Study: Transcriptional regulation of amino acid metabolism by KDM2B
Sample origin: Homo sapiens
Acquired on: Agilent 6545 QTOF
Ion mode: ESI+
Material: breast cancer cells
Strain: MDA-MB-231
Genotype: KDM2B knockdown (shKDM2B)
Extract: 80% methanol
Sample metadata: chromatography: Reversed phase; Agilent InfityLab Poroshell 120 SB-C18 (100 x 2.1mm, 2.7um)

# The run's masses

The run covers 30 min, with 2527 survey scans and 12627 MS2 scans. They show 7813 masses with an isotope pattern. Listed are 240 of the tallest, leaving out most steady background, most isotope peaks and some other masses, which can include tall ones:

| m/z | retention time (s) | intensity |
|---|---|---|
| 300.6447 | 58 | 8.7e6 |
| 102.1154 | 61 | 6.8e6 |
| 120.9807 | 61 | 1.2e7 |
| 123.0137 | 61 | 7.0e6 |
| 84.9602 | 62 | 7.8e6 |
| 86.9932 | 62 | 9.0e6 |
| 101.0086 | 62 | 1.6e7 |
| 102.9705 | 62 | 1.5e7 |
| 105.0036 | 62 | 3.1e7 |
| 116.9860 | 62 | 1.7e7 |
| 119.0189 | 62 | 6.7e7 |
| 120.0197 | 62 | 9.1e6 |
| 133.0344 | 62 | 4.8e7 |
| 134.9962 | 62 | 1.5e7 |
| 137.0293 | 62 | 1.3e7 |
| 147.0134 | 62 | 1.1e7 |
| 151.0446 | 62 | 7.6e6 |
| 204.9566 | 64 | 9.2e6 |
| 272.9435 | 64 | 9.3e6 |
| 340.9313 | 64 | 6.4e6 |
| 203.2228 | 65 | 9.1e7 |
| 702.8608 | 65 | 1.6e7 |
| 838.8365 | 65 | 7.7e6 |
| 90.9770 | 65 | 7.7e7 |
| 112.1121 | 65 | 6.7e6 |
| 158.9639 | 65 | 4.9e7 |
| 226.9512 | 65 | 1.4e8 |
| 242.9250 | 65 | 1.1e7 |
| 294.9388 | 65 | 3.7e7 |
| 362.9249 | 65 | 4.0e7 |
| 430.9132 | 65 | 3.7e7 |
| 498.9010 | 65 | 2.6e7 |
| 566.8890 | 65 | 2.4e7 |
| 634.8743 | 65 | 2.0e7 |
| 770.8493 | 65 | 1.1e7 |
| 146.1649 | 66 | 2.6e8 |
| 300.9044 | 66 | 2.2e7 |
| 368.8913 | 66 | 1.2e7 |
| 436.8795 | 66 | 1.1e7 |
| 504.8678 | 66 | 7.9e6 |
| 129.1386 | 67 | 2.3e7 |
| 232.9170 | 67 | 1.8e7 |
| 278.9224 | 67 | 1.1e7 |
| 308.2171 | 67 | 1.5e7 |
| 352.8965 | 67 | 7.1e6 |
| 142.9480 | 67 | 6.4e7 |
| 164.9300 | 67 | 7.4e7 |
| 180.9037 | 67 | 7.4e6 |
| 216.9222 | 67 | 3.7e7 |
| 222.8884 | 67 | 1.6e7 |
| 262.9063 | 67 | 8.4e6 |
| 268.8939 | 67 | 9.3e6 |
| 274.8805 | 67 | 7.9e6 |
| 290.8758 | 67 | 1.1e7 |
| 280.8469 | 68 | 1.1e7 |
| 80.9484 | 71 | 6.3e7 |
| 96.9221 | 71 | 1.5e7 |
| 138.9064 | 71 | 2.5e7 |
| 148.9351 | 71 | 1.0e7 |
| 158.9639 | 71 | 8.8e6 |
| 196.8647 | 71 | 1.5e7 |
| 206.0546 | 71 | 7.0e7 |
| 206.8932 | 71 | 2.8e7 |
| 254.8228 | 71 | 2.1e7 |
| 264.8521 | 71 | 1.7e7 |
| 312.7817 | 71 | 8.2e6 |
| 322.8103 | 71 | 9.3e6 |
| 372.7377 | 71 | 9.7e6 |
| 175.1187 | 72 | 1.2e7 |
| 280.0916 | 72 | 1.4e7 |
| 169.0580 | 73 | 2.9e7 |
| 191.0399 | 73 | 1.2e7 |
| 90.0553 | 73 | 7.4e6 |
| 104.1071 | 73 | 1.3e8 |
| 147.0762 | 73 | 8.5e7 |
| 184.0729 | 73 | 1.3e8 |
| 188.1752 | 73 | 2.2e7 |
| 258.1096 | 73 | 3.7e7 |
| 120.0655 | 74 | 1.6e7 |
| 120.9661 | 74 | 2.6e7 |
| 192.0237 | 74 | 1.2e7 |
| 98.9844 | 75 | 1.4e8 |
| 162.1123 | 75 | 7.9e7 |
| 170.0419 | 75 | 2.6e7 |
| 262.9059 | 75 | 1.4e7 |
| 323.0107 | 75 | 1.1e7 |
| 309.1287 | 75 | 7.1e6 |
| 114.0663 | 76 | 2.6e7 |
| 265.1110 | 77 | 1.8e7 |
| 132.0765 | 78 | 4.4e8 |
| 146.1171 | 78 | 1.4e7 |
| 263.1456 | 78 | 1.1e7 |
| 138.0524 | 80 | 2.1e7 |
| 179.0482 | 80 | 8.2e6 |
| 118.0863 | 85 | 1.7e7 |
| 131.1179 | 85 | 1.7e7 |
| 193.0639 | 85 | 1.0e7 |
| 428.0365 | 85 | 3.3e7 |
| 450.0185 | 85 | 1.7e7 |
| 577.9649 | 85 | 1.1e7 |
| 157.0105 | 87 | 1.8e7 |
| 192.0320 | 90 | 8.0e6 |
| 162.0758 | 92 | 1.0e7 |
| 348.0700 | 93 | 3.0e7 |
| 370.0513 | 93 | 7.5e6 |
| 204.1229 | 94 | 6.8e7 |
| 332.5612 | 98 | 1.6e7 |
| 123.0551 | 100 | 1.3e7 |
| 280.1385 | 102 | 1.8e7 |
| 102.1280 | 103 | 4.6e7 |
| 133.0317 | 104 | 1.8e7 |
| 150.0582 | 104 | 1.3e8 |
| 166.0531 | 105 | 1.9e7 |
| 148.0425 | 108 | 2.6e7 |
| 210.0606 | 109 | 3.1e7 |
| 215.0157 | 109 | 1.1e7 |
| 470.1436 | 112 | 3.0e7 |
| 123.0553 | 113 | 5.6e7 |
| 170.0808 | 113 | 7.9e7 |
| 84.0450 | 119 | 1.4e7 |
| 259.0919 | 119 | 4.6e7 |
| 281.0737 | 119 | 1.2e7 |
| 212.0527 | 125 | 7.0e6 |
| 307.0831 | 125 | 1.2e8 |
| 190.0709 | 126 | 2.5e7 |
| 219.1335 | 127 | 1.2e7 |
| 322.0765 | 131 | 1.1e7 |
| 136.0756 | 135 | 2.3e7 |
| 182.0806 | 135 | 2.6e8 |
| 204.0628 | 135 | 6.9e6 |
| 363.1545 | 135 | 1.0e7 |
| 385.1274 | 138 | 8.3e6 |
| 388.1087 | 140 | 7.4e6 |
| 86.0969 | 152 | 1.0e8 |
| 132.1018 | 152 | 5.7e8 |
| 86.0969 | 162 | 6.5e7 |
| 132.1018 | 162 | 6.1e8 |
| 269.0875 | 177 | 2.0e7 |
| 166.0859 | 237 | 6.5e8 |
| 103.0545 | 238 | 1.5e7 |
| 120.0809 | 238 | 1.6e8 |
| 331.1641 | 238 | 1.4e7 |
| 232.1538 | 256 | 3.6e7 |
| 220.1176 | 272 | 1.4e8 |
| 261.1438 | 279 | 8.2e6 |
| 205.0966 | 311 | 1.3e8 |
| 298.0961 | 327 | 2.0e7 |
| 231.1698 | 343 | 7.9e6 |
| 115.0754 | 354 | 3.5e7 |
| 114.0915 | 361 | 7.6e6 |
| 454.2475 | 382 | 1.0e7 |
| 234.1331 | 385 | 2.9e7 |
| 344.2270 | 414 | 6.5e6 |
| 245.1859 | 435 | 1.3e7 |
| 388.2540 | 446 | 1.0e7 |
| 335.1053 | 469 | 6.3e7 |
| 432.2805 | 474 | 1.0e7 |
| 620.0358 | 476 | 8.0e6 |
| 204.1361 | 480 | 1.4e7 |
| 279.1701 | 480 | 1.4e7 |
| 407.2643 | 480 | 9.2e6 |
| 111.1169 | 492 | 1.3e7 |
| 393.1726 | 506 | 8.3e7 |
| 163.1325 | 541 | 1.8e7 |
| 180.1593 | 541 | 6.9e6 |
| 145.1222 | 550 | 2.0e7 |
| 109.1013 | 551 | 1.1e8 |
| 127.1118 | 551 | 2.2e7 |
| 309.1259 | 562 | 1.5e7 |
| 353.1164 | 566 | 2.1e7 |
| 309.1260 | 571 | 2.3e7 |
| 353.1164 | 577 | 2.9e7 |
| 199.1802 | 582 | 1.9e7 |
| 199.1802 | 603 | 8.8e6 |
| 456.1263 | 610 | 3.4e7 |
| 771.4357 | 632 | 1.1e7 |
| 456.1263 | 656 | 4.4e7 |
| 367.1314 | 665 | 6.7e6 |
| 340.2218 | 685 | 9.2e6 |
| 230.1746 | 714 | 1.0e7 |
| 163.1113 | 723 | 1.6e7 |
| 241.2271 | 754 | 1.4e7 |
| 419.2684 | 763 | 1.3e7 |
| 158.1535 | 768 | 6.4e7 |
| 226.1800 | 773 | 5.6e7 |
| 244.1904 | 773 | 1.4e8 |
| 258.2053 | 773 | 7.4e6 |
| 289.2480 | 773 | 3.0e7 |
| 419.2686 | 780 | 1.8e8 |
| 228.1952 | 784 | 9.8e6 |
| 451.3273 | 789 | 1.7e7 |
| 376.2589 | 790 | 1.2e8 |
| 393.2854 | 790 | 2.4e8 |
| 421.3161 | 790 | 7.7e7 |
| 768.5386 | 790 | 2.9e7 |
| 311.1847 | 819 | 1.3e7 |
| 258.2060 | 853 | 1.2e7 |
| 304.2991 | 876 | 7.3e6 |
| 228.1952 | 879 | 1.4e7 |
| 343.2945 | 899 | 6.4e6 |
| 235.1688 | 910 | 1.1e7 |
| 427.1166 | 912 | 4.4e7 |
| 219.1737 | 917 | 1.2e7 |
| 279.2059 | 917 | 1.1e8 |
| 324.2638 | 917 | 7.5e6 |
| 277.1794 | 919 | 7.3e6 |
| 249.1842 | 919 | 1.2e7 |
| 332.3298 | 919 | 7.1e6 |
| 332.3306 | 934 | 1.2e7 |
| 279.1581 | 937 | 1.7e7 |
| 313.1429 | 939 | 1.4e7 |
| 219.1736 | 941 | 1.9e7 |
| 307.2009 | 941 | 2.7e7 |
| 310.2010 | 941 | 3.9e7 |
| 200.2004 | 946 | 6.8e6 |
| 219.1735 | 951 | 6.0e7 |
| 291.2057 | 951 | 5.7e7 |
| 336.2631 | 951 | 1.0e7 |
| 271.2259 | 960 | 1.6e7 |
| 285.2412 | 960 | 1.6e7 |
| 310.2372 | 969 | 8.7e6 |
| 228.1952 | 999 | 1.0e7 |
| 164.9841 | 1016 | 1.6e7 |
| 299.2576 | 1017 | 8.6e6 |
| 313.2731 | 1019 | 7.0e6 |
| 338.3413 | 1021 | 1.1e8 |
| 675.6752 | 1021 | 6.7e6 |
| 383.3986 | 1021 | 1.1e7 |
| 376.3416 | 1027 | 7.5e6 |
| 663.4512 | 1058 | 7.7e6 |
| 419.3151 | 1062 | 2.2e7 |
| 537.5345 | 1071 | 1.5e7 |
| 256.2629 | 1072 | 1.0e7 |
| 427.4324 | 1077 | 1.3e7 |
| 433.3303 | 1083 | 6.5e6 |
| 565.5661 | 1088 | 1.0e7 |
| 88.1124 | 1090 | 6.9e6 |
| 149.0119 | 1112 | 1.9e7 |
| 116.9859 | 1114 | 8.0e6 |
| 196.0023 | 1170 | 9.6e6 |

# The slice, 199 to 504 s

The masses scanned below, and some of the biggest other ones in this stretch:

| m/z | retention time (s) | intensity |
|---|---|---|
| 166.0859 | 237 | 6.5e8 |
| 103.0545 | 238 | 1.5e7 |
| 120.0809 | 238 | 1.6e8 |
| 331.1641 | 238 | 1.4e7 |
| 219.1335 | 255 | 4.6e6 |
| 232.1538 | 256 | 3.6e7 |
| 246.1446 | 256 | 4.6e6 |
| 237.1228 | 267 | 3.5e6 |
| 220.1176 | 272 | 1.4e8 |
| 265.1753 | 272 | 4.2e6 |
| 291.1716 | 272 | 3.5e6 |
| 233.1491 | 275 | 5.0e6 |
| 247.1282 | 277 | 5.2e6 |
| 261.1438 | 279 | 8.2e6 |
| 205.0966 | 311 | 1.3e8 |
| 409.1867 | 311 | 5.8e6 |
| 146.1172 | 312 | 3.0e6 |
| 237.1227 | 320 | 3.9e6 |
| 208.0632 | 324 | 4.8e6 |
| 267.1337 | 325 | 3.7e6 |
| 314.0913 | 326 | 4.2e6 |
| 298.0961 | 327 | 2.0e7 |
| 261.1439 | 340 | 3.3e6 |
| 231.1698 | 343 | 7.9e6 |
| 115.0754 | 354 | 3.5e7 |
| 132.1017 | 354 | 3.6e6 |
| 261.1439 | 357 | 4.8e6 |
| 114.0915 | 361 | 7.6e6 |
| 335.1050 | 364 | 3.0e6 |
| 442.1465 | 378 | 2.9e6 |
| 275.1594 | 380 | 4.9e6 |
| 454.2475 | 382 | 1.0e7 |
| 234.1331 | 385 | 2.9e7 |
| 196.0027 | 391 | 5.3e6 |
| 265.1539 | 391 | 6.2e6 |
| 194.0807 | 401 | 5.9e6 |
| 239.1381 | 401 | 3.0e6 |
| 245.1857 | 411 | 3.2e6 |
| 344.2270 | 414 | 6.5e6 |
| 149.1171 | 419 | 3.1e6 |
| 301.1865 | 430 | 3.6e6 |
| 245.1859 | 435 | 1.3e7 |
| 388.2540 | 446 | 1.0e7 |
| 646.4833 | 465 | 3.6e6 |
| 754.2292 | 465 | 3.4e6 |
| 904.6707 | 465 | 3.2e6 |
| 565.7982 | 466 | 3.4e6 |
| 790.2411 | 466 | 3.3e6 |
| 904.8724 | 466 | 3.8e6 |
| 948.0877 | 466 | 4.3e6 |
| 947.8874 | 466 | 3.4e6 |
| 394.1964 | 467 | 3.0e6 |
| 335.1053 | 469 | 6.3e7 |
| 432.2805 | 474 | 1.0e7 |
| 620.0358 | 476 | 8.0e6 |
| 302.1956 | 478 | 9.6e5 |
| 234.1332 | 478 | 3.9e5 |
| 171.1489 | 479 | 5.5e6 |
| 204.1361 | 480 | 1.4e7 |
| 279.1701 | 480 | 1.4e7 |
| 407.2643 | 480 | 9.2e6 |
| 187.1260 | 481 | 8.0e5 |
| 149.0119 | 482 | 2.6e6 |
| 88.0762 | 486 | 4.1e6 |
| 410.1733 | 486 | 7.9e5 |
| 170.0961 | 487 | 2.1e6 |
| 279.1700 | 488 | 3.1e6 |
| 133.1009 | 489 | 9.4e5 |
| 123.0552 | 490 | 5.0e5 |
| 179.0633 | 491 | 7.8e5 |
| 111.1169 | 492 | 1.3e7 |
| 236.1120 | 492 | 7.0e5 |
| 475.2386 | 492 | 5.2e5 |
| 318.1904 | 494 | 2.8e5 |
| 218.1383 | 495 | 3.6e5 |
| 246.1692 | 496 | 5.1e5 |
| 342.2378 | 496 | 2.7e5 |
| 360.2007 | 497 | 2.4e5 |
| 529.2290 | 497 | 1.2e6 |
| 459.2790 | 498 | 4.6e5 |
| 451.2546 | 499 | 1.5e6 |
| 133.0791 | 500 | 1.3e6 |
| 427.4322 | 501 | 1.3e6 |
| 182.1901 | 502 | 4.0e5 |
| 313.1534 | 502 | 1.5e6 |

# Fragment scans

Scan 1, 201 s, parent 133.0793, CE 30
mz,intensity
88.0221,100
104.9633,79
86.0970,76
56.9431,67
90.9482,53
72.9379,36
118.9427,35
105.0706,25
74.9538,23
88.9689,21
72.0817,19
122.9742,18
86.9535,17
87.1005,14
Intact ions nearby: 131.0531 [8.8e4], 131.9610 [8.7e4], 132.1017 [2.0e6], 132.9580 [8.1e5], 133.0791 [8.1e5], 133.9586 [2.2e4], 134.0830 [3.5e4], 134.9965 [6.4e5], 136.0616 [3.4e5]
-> Ion formula probably C5H13N2S+. Much of the strong signal is not assigned to this ion. The spectrum may be mixed.

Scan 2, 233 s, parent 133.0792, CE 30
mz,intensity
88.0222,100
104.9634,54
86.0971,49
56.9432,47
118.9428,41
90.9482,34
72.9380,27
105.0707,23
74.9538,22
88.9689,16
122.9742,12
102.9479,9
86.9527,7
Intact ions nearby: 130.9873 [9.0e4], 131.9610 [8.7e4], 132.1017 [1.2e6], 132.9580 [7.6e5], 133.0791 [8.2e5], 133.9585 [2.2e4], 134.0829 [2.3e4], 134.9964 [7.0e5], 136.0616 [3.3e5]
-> Ion formula probably C5H13N2S+. Much of the strong signal is not assigned to this ion.

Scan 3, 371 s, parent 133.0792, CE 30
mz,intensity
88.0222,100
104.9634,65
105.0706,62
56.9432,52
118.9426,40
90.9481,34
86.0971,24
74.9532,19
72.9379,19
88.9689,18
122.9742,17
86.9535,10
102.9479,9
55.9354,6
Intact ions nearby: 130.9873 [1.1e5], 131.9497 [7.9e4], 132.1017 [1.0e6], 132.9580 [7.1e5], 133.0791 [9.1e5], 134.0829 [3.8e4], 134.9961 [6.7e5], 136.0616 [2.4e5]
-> Ion formula probably C5H13N2S+. Much of the strong signal is not assigned to this ion.

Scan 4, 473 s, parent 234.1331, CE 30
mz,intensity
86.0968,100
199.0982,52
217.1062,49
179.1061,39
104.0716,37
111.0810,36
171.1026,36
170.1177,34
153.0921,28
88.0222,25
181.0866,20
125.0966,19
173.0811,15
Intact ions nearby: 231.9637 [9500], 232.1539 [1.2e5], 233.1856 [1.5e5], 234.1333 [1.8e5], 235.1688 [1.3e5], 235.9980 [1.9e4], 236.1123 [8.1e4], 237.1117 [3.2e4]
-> The ion is C10H20NO5+. Estimated probability 1.00.
Peaks: 111.0810 = C7H11O+ | 125.0966 = C8H13O+ | 153.0921 = C9H13O2+ | 170.1177 = C9H16NO2+ | 171.1026 = C9H15O3+ | 173.0811 = C8H13O4+ | 181.0866 = C10H13O3+

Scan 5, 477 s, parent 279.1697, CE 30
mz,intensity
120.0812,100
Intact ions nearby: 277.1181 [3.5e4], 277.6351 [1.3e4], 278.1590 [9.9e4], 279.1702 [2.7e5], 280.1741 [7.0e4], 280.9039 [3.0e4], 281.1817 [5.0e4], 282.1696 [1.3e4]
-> Neutral formula C15H22N2O3 ([M+H]+); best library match H-Phe-Leu-OH, SMILES CC(C)CC(NC(=O)C(N)Cc1ccccc1)C(=O)O. Could also be Phenylalanylisoleucine (CCC(C)C(NC(=O)C(N)Cc1ccccc1)C(=O)O).
Peaks: 120.0812 = C8H10N+

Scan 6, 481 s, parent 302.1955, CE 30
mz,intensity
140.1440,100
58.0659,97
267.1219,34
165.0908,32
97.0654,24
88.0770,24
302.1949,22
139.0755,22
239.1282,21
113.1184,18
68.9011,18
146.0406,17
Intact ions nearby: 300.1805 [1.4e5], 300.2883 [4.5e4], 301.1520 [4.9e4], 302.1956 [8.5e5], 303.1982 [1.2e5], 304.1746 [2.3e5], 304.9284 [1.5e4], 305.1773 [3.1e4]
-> The ion is C15H28NO5+. Estimated probability 0.99.
Peaks: 58.0659 = C3H8N+ | 97.0654 = C6H9O+ | 139.0755 = C8H11O2+ | 140.1440 = C9H18N+ | 165.0908 = C10H13O2+ | 239.1282 = C13H19O4+ | 302.1949 = C15H28NO5+ (precursor)

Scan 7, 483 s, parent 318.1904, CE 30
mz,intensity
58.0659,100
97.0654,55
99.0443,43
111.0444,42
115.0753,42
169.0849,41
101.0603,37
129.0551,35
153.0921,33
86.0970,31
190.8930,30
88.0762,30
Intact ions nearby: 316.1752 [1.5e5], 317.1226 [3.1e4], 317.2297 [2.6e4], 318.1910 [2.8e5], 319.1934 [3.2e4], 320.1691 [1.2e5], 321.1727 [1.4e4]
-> Ion formula probably C15H28NO6+. This scan alone may not settle the call. Estimated probability 0.78.
Peaks: 58.0659 = C3H8N+ | 86.0970 = C5H12N+ | 88.0762 = C4H10NO+ | 97.0654 = C6H9O+ | 99.0443 = C5H7O2+ | 101.0603 = C5H9O2+ | 111.0444 = C6H7O2+ | 115.0753 = C6H11O2+ | 129.0551 = C6H9O3+ | 153.0921 = C9H13O2+

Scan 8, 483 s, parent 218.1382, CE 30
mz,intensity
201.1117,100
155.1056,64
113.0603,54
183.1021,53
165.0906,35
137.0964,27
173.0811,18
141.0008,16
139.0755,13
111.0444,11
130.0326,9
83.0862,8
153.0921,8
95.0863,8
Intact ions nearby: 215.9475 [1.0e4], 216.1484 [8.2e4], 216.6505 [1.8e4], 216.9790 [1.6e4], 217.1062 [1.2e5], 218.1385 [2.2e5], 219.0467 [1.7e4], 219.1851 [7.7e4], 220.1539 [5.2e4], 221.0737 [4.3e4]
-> Ion C10H20NO4+, likely [M+NH4]+ of C10H16O4; structure open. Estimated probability 0.99.
Peaks: 83.0862 = C6H11+ | 95.0863 = C7H11+ | 111.0444 = C6H7O2+ | 113.0603 = C6H9O2+ | 137.0964 = C9H13O+ | 139.0755 = C8H11O2+ | 153.0921 = C9H13O2+ | 165.0906 = C10H13O2+ | 173.0811 = C8H13O4+ | 183.1021 = C10H15O3+
Structure candidates for C10H16O4 [M+NH4]+, most likely first: 0.37 Camphoric acid, CC1(C(=O)O)CCC(C(=O)O)C1(C)C | 0.05 5,7-dioxodecanoic acid, CCCC(=O)CC(=O)CCCC(=O)O | 0.03 2-[1-(carboxymethyl)cyclohexyl]acetic acid, O=C(O)CC1(CC(=O)O)CCCCC1 | 0.55 other

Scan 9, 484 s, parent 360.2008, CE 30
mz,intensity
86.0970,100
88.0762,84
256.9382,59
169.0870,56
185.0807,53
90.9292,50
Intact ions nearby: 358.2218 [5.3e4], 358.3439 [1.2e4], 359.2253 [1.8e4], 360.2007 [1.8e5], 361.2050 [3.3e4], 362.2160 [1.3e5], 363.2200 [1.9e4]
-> Ion formula probably C17H30NO7+. Estimated probability 0.75.
Peaks: 86.0970 = C5H12N+ | 88.0762 = C4H10NO+ | 169.0870 = C9H13O3+ | 185.0807 = C9H13O4+

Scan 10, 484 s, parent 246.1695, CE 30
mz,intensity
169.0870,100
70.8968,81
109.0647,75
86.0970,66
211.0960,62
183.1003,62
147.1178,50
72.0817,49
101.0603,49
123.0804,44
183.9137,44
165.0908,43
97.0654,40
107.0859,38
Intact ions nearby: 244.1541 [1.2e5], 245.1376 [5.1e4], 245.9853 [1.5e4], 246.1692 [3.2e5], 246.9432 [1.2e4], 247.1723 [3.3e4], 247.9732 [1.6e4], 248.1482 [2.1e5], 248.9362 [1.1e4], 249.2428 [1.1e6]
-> Ion formula probably C12H24NO4+. Estimated probability 0.86.
Peaks: 72.0817 = C4H10N+ | 86.0970 = C5H12N+ | 97.0654 = C6H9O+ | 101.0603 = C5H9O2+ | 107.0859 = C8H11+ | 109.0647 = C7H9O+ | 123.0804 = C8H11O+ | 147.1178 = C11H15+ | 165.0908 = C10H13O2+ | 169.0870 = C9H13O3+

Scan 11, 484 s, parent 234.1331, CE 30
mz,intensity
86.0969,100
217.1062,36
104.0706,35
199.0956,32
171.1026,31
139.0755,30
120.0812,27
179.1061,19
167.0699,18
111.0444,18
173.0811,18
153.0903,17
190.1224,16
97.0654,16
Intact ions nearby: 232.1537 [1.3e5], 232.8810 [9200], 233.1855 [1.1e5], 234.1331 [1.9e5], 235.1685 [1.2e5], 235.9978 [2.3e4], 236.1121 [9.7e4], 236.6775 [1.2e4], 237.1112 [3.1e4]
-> The ion is C10H20NO5+. Estimated probability 0.99.
Peaks: 97.0654 = C6H9O+ | 111.0444 = C6H7O2+ | 139.0755 = C8H11O2+ | 167.0699 = C9H11O3+ | 171.1026 = C9H15O3+ | 173.0811 = C8H13O4+

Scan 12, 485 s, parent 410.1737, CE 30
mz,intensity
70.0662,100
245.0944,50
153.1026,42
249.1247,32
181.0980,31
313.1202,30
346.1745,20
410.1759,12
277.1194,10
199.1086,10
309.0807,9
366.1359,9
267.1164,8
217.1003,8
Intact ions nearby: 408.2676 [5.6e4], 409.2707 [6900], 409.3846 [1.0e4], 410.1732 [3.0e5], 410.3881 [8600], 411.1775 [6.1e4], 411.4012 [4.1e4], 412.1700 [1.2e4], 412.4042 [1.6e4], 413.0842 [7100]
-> Ion C19H28N3O5S+, likely [M+H]+ of C19H27N3O5S; structure open. Estimated probability 0.99.
Peaks: 70.0662 = C4H8N+ | 153.1026 = C8H13N2O+ | 181.0980 = C9H13N2O2+ | 199.1086 = C9H15N2O3+ | 217.1003 = C9H17N2O2S+ | 249.1247 = C13H17N2O3+ | 267.1164 = C13H19N2O2S+ | 277.1194 = C14H17N2O4+ | 309.0807 = C15H17O5S+ | 313.1202 = C17H17N2O4+ | 410.1759 = C19H28N3O5S+ (precursor)
Structure candidates for C19H27N3O5S [M+H]+, most likely first: 0.22 CS(=O)CCC(NC(=O)C1CCCN1)C(=O)NC(Cc1ccccc1)C(=O)O (in silico) | 0.78 other

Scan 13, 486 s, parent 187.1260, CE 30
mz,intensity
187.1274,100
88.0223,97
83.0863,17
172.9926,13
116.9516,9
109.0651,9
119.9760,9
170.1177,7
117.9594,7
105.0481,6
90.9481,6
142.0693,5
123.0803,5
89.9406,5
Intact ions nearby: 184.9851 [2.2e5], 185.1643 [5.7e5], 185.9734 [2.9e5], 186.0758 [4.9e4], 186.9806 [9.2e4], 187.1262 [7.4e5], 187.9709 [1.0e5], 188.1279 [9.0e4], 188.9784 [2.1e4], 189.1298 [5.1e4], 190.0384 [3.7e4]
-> Ion C9H19N2S+, likely [M+H]+ of C9H18N2S; structure open. Estimated probability 0.73.
Peaks: 83.0863 = C6H11+ | 88.0223 = C3H6NS+ | 105.0481 = C3H9N2S+ | 142.0693 = C7H12NS+ | 187.1274 = C9H19N2S+ (precursor)
Structure candidates for C9H18N2S [M+H]+, most likely first: 0.45 3-cyclohexyl-1,1-dimethylthiourea, CN(C)C(=S)NC1CCCCC1 | 0.55 other

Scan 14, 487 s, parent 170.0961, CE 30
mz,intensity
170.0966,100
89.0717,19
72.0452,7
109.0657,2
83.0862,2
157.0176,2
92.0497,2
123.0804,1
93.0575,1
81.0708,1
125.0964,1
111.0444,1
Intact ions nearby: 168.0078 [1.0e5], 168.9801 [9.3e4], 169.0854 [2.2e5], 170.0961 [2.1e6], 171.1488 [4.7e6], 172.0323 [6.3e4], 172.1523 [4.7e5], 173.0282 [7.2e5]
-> The ion is C12H12N+.

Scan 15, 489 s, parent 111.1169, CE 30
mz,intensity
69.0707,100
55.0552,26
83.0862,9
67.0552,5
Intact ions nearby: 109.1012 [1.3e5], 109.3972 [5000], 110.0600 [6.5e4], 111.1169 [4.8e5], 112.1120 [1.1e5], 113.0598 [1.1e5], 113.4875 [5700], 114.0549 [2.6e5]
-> The ion is C8H15+. Estimated probability 1.00.
Peaks: 55.0552 = C4H7+ | 67.0552 = C5H7+ | 69.0707 = C5H9+ | 83.0862 = C6H11+

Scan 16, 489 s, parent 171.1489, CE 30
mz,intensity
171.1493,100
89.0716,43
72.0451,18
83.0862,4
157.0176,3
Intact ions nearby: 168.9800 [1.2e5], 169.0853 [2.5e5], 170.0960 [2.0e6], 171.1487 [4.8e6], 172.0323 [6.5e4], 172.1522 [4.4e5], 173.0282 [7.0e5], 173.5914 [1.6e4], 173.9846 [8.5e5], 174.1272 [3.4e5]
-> [M+H]+ of C9H18N2O; best candidate, uncertain: 3-Cyclohexyl-1,1-dimethylurea, CN(C)C(=O)NC1CCCCC1. Estimated probability 0.66.
Peaks: 72.0451 = C3H6NO+ | 83.0862 = C6H11+ | 89.0716 = C3H9N2O+ | 171.1493 = C9H19N2O+ (precursor)
Structure candidates for C9H18N2O [M+H]+, most likely first: 0.66 3-Cyclohexyl-1,1-dimethylurea, CN(C)C(=O)NC1CCCCC1 | 0.34 other

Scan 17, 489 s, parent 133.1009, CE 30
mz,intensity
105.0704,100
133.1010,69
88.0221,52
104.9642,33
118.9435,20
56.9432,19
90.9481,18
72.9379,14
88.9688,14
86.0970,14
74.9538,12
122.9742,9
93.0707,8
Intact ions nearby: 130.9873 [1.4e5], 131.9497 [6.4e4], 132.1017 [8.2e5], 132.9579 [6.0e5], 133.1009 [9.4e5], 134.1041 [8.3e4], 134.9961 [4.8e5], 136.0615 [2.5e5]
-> Mass differences fit C2H4 to 105.0704. Fragments with one fitting formula: 105.0704 C8H9+, 93.0707 C7H9+. Formula: undetermined. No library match.

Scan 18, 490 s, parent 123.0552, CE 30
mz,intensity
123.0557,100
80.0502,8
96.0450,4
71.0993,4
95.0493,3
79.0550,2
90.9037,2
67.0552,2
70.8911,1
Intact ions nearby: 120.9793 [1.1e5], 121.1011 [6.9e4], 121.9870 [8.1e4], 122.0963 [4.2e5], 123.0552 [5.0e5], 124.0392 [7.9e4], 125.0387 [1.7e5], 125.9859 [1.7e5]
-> [M+H]+ of C6H6N2O; probably Nicotinamide, NC(=O)c1cccnc1 or a near isomer. Estimated probability 0.70.
Peaks: 67.0552 = C5H7+ | 80.0502 = C5H6N+ | 96.0450 = C5H6NO+ | 123.0557 = C6H7N2O+ (precursor)
Structure candidates for C6H6N2O [M+H]+, most likely first: 0.43 Nicotinamide, NC(=O)c1cccnc1 | 0.05 Isonicotinamide, NC(=O)c1ccncc1 | 0.52 other

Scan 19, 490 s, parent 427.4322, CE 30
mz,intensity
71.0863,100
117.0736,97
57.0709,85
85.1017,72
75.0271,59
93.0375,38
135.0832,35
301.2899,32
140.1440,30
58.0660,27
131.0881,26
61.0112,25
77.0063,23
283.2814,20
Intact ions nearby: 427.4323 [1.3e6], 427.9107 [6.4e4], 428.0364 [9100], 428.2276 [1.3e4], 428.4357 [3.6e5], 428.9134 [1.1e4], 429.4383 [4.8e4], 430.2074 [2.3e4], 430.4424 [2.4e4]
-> Fragments with one fitting formula: 140.1440 C9H18N+, 85.1017 C6H13+, 71.0863 C5H11+, 58.0660 C3H8N+. Formula: undetermined. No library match.

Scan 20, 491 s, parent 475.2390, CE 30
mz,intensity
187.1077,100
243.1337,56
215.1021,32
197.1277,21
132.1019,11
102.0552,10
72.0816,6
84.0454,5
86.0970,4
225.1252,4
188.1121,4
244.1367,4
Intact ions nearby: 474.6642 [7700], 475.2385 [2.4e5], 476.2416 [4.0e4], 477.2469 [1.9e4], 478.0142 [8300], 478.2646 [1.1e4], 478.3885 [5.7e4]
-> The ion is C20H35N4O9+. Estimated probability 0.98. Class: Polypeptides.
Peaks: 72.0816 = C4H10N+ | 84.0454 = C4H6NO+ | 86.0970 = C5H12N+ | 102.0552 = C4H8NO2+ | 132.1019 = C6H14NO2+ | 187.1077 = C8H15N2O3+

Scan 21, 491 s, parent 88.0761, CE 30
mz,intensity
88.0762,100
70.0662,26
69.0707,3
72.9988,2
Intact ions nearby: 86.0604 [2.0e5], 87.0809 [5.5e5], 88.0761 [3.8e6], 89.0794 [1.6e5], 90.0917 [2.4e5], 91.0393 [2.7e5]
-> Mass differences fit H2O to 70.0662. Formula: undetermined. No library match.

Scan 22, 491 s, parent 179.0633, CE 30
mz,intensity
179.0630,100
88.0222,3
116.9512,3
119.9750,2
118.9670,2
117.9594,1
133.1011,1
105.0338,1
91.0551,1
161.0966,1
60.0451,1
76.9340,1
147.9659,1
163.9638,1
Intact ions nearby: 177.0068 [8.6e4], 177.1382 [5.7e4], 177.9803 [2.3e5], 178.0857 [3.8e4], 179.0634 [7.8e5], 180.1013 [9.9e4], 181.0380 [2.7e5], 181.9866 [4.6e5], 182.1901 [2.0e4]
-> Likely inorganic or metal-containing ion. This scan alone may not settle the call. Estimated probability 0.78.

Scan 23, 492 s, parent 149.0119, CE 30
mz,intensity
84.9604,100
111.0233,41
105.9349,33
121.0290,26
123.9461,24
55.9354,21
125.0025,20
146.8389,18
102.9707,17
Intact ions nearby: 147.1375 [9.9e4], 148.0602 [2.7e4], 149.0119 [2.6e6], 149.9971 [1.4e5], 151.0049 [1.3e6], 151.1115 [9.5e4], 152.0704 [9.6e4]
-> Likely inorganic or metal-containing ion. This scan alone may not settle the call. Estimated probability 0.78.

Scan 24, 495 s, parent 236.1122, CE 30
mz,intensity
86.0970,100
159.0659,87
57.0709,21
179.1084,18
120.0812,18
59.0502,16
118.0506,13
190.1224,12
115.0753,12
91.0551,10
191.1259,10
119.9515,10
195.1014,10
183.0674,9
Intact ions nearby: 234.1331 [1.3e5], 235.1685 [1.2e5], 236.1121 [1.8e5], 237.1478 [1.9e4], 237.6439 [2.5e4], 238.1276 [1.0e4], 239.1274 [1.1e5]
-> The ion is C9H18NO6+. Estimated probability 0.94.
Peaks: 57.0709 = C4H9+ | 59.0502 = C3H7O+ | 91.0551 = C7H7+ | 115.0753 = C6H11O2+ | 159.0659 = C7H11O4+

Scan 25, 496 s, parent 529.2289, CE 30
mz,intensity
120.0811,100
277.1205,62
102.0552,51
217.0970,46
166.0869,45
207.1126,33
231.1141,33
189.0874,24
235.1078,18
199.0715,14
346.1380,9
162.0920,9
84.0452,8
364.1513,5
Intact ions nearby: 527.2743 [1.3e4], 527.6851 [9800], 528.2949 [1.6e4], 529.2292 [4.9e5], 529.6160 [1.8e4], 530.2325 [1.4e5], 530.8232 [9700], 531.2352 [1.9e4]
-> Ion C26H33N4O8+, likely [M+H]+ of C26H32N4O8; structure open. Estimated probability 0.96. Class: Polypeptides.
Peaks: 84.0452 = C4H6NO+ | 102.0552 = C4H8NO2+ | 120.0811 = C8H10N+ | 162.0920 = C10H12NO+ | 166.0869 = C9H12NO2+ | 189.0874 = C7H13N2O4+ | 199.0715 = C8H11N2O4+ | 207.1126 = C11H15N2O2+ | 217.0970 = C12H13N2O2+ | 231.1141 = C13H15N2O2+ | 235.1078 = C12H15N2O3+ | 364.1513 = C17H22N3O6+
Structure candidates for C26H32N4O8 [M+H]+, most likely first: 0.07 NC(Cc1ccccc1)C(=O)NC(CO)C(=O)NC(CCC(=O)O)C(=O)NC(Cc1ccccc1)C(=O)O (in silico) | 0.04 NC(CCC(=O)O)C(=O)NC(Cc1ccccc1)C(=O)NC(CO)C(=O)NC(Cc1ccccc1)C(=O)O (in silico) | 0.03 NC(Cc1ccccc1)C(=O)NC(CCC(=O)O)C(=O)NC(CO)C(=O)NC(Cc1ccccc1)C(=O)O (in silico) | 0.86 other

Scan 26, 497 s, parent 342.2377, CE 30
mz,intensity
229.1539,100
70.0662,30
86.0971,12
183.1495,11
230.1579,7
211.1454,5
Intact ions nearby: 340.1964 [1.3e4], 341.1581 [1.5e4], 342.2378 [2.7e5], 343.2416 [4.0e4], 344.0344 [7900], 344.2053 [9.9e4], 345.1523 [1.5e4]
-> The ion is C17H32N3O4+.

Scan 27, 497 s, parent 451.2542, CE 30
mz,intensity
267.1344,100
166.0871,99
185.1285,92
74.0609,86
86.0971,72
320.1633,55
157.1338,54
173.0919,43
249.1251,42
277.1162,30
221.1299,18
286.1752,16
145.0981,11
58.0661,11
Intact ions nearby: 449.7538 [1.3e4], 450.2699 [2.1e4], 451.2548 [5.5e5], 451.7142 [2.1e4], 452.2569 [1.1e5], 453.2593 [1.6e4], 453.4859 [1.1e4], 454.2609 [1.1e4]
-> Ion C22H35N4O6+, likely [M+H]+ of C22H34N4O6; structure open. Estimated probability 1.00.
Peaks: 58.0661 = C3H8N+ | 74.0609 = C3H8NO+ | 86.0971 = C5H12N+ | 145.0981 = C6H13N2O2+ | 157.1338 = C8H17N2O+ | 166.0871 = C9H12NO2+ | 173.0919 = C7H13N2O3+ | 185.1285 = C9H17N2O2+ | 221.1299 = C12H17N2O2+ | 249.1251 = C13H17N2O3+ | 267.1344 = C13H19N2O4+ | 277.1162 = C9H17N4O6+

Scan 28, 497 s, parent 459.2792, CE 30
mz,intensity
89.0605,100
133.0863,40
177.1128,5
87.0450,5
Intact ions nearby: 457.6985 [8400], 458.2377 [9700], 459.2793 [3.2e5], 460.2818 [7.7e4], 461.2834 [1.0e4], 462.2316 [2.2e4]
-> [M+H]+ of C20H42O11: decaethylene glycol, OCCOCCOCCOCCOCCOCCOCCOCCOCCOCCO. Estimated probability 0.92. Class: Organooxygen compounds.
Peaks: 87.0450 = C4H7O2+ | 89.0605 = C4H9O2+ (piece *CCOCCO) | 133.0863 = C6H13O3+ (piece *CCOCCOCCO) | 177.1128 = C8H17O4+ (piece *CCOCCOCCOCCO)
Structure candidates for C20H42O11 [M+H]+, most likely first: 0.92 decaethylene glycol, OCCOCCOCCOCCOCCOCCOCCOCCOCCOCCO | 0.08 other

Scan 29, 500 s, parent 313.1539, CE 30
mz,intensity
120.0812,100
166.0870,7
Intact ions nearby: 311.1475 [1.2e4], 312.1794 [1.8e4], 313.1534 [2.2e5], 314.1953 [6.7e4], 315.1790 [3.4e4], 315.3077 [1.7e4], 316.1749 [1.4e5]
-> [M+H]+ of C18H20N2O3: Phe-Phe, NC(Cc1ccccc1)C(=O)NC(Cc1ccccc1)C(=O)O, or an isomer much like it. Estimated probability 0.96. Class: Carboxylic acids and derivatives.
Peaks: 120.0812 = C8H10N+ | 166.0870 = C9H12NO2+

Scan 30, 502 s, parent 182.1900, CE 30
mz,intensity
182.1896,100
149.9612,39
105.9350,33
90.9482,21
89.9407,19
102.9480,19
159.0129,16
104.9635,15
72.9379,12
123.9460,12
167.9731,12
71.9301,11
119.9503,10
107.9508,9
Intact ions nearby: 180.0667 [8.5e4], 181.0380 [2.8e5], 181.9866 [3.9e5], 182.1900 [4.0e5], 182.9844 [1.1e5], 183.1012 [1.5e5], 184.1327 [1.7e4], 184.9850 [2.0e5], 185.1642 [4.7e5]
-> Ion formula probably C12H24N+. Much of the strong signal is not assigned to this ion. The spectrum may be mixed.

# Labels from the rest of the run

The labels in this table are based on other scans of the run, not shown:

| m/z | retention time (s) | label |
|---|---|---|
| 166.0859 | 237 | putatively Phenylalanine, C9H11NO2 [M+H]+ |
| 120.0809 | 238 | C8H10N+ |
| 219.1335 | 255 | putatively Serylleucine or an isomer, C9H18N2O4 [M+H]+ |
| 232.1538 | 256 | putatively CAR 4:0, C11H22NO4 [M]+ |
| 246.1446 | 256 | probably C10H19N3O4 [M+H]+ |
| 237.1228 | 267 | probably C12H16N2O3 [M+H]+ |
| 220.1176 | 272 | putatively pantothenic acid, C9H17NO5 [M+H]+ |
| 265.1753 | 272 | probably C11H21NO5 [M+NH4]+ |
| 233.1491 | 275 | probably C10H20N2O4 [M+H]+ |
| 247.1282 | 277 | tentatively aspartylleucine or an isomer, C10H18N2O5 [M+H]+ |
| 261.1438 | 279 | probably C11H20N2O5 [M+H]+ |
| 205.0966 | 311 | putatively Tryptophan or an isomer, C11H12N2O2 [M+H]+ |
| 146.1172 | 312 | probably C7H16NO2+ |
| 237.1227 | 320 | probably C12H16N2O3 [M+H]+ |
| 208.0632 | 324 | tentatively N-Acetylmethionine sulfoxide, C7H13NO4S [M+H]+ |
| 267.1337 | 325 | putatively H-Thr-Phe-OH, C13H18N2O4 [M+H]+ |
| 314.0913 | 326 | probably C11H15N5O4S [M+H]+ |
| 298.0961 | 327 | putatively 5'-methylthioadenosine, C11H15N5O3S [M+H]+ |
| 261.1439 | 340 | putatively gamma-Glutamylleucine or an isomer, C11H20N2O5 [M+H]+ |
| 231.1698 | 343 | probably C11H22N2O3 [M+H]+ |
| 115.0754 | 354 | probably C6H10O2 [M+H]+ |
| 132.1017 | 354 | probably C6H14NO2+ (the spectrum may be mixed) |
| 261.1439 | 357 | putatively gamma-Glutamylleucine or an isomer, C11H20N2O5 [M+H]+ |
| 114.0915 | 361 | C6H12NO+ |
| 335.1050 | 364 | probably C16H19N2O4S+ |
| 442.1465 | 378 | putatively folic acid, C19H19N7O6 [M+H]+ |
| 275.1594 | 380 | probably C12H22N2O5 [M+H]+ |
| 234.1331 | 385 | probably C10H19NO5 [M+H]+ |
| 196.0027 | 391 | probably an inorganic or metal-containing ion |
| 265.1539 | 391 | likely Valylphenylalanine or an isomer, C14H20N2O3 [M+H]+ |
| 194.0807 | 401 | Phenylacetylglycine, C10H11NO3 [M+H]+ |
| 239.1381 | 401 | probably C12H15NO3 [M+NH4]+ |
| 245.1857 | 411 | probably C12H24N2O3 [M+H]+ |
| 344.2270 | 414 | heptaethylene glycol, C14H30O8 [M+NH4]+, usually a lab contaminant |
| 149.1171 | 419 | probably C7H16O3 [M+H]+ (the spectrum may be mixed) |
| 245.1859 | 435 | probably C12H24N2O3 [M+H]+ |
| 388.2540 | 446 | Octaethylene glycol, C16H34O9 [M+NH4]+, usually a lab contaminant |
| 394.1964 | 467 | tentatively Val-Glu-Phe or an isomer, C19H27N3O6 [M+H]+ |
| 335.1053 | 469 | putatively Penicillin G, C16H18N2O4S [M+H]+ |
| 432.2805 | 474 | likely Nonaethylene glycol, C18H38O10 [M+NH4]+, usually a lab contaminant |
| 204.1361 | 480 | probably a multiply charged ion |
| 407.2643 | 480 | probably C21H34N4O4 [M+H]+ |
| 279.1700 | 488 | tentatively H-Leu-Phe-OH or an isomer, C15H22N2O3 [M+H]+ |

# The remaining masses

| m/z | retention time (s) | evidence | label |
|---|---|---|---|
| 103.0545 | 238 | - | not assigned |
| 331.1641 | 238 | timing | probably [2M+H]+ of the molecule that gives 166.0859 (putatively Phenylalanine) |
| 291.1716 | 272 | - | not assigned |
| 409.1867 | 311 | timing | probably [2M+H]+ of the molecule that gives 205.0966 (putatively Tryptophan or an isomer) |
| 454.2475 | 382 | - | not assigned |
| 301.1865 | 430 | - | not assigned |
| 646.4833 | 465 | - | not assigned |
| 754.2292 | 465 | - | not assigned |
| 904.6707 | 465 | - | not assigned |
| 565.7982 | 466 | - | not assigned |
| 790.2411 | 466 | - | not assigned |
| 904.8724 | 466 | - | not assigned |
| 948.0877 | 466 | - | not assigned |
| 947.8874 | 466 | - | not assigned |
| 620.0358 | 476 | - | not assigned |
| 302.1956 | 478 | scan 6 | C15H28NO5+ |
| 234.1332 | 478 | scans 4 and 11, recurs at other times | C10H20NO5+ (perhaps background, or a peak's tail) |
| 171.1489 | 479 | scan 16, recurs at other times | tentatively 3-Cyclohexyl-1,1-dimethylurea, C9H18N2O [M+H]+ (perhaps background, or a peak's tail) |
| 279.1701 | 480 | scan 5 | putatively H-Phe-Leu-OH or an isomer, C15H22N2O3 [M+H]+ |
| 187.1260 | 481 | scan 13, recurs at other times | probably C9H18N2S [M+H]+ (perhaps background, or a peak's tail) |
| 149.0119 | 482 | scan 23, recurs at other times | probably an inorganic or metal-containing ion (perhaps background, or a peak's tail) |
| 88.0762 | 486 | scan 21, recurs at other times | not assigned (perhaps background, or a peak's tail) |
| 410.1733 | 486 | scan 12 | probably C19H27N3O5S [M+H]+ |
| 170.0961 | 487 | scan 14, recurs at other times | probably C12H12N+ (perhaps background, or a peak's tail) |
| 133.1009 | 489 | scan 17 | not assigned |
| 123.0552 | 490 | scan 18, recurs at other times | likely Nicotinamide or an isomer, C6H6N2O [M+H]+ (perhaps background, or a peak's tail) |
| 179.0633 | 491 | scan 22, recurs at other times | probably an inorganic or metal-containing ion (perhaps background, or a peak's tail) |
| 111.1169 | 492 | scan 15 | C8H15+ |
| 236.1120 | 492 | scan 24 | C9H18NO6+ |
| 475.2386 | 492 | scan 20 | C20H35N4O9+ |
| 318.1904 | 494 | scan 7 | tentatively C15H28NO6+ |
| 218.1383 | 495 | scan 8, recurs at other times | probably C10H16O4 [M+NH4]+ (perhaps background, or a peak's tail) |
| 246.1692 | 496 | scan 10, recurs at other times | tentatively C12H24NO4+ (perhaps background, or a peak's tail) |
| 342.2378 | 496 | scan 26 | probably C17H32N3O4+ |
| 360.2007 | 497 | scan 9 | tentatively C17H30NO7+ |
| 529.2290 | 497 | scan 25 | probably C26H32N4O8 [M+H]+ |
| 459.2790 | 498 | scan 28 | decaethylene glycol, C20H42O11 [M+H]+, usually a lab contaminant |
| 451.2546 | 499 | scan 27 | probably C22H34N4O6 [M+H]+ |
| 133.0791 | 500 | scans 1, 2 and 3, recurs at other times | tentatively C5H13N2S+ (the spectrum may be mixed) (perhaps background, or a peak's tail) |
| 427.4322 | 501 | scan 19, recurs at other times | not assigned (perhaps background, or a peak's tail) |
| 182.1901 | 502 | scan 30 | tentatively C12H24N+ (the spectrum may be mixed) |
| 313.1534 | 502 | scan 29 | Phe-Phe or an isomer, C18H20N2O3 [M+H]+ |

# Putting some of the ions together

- At 237 s, 2 masses probably come from one molecule, putatively Phenylalanine (C9H11NO2): 166.0859 [M+H]+ and 331.1641 [2M+H]+.
- At 311 s, 2 masses probably come from one molecule, putatively Tryptophan or an isomer (C11H12N2O2): 205.0966 [M+H]+ and 409.1867 [2M+H]+.